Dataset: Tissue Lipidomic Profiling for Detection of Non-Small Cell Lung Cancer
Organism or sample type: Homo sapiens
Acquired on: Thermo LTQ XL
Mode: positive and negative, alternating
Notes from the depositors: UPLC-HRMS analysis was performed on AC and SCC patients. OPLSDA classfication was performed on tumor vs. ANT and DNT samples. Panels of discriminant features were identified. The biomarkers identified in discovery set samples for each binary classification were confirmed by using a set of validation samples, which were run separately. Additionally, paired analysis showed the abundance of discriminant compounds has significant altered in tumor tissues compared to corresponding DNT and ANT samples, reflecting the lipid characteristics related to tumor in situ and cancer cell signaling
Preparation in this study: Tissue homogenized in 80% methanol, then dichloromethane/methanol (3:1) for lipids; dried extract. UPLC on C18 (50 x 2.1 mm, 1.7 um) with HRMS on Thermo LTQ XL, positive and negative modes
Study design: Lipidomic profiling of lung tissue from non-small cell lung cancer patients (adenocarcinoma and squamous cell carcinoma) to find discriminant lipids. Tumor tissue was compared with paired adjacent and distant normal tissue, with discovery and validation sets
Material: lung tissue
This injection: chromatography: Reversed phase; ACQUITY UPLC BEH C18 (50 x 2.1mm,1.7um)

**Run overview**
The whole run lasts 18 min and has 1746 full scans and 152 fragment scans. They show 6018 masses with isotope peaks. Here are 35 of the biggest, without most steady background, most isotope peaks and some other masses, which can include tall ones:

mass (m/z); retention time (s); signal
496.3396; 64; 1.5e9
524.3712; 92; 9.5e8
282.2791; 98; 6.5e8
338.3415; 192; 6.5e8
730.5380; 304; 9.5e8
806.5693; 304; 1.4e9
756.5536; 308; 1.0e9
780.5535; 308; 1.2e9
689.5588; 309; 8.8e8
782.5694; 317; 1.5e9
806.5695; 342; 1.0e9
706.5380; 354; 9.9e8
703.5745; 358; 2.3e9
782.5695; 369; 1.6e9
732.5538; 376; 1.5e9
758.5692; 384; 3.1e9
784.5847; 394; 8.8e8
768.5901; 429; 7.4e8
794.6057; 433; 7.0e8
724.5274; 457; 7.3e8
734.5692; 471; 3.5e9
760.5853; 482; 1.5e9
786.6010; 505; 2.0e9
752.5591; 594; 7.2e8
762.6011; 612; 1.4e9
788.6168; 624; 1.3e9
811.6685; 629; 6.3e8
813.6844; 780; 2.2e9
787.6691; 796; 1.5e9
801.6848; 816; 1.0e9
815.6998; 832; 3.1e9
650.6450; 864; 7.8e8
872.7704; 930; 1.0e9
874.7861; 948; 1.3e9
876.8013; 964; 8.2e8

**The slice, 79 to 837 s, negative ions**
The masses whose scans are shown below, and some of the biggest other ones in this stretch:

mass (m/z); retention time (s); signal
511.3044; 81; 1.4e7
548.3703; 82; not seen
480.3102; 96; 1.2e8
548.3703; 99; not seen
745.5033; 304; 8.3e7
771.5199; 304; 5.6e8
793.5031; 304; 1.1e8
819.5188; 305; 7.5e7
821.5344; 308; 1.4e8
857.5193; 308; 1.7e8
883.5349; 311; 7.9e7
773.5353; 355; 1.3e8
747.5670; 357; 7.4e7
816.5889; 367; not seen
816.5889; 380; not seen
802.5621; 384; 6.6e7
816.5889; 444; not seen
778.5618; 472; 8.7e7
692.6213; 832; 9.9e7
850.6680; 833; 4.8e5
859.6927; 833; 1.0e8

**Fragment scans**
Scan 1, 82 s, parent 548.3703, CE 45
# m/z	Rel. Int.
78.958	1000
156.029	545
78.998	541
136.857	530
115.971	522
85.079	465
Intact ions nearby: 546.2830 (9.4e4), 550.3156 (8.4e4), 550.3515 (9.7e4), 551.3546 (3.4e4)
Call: Best ion formula, uncertain: C28H55NO7P-. This ion alone may not settle the call. Some main peaks are unassigned, so the spectrum may be mixed.

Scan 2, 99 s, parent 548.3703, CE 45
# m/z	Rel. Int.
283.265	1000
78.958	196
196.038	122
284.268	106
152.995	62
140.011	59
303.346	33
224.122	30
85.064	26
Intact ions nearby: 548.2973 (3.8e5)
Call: Best ion formula, uncertain: C28H55NO7P-.

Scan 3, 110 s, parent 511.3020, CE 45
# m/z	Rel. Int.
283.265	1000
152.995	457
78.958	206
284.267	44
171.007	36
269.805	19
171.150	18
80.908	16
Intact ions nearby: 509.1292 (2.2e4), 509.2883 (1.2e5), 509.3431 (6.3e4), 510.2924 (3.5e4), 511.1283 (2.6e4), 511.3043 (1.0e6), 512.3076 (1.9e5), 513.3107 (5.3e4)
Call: Tentatively the lipid LPG 18:0 (C24H49O9P, [M-H]-).

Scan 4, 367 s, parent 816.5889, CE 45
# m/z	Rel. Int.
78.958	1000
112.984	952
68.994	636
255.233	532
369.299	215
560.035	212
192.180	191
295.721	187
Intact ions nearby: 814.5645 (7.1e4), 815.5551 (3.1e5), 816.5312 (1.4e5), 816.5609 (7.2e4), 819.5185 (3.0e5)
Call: Best ion formula, uncertain: C48H83NO7P-. Some main peaks are unassigned, so the spectrum may be mixed.

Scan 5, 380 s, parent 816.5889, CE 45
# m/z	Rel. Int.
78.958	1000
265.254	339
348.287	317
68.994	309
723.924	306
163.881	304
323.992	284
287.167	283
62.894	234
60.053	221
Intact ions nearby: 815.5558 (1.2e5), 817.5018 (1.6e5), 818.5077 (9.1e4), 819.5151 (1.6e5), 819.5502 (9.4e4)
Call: Best ion formula, uncertain: C48H83NO7P-.

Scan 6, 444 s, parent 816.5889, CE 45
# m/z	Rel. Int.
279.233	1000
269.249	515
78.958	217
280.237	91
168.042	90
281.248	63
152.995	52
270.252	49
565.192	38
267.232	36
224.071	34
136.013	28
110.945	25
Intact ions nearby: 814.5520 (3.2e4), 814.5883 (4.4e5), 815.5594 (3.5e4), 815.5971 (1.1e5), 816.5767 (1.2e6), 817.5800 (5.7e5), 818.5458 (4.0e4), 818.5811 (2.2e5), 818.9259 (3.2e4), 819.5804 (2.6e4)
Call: Tentatively the lipid PC O-40:7 (C48H84NO7P, [M-H]-). This ion alone may not settle the call.

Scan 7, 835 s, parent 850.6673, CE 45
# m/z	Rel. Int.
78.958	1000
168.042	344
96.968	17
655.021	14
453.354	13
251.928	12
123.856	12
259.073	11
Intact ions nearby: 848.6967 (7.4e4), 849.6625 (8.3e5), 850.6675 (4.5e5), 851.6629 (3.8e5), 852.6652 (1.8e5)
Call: Best ion formula, uncertain: C50H93NO7P-.

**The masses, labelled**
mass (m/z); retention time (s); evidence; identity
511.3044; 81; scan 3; tentatively LPG 18:0, C24H49O9P [M-H]-
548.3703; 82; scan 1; tentatively C28H55NO7P- (the spectrum may be mixed) (not in the survey scan, so doubtful)
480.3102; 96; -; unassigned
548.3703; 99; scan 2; tentatively C28H55NO7P- (not in the survey scan, so doubtful)
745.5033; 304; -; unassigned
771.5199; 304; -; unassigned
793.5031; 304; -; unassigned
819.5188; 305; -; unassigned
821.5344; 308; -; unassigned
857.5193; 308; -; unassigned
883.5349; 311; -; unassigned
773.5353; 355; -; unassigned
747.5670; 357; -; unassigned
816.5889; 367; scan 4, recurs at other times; tentatively C48H83NO7P- (the spectrum may be mixed) (not in the survey scan, so doubtful) (perhaps background, or a peak's tail)
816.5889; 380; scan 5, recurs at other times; tentatively C48H83NO7P- (not in the survey scan, so doubtful) (perhaps background, or a peak's tail)
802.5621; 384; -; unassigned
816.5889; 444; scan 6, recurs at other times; tentatively PC O-40:7, C48H84NO7P [M-H]- (not in the survey scan, so doubtful) (perhaps background, or a peak's tail)
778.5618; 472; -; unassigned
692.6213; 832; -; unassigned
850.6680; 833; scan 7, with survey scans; probably an isotope peak of 849.6628, and not the ion that its scan alone suggests
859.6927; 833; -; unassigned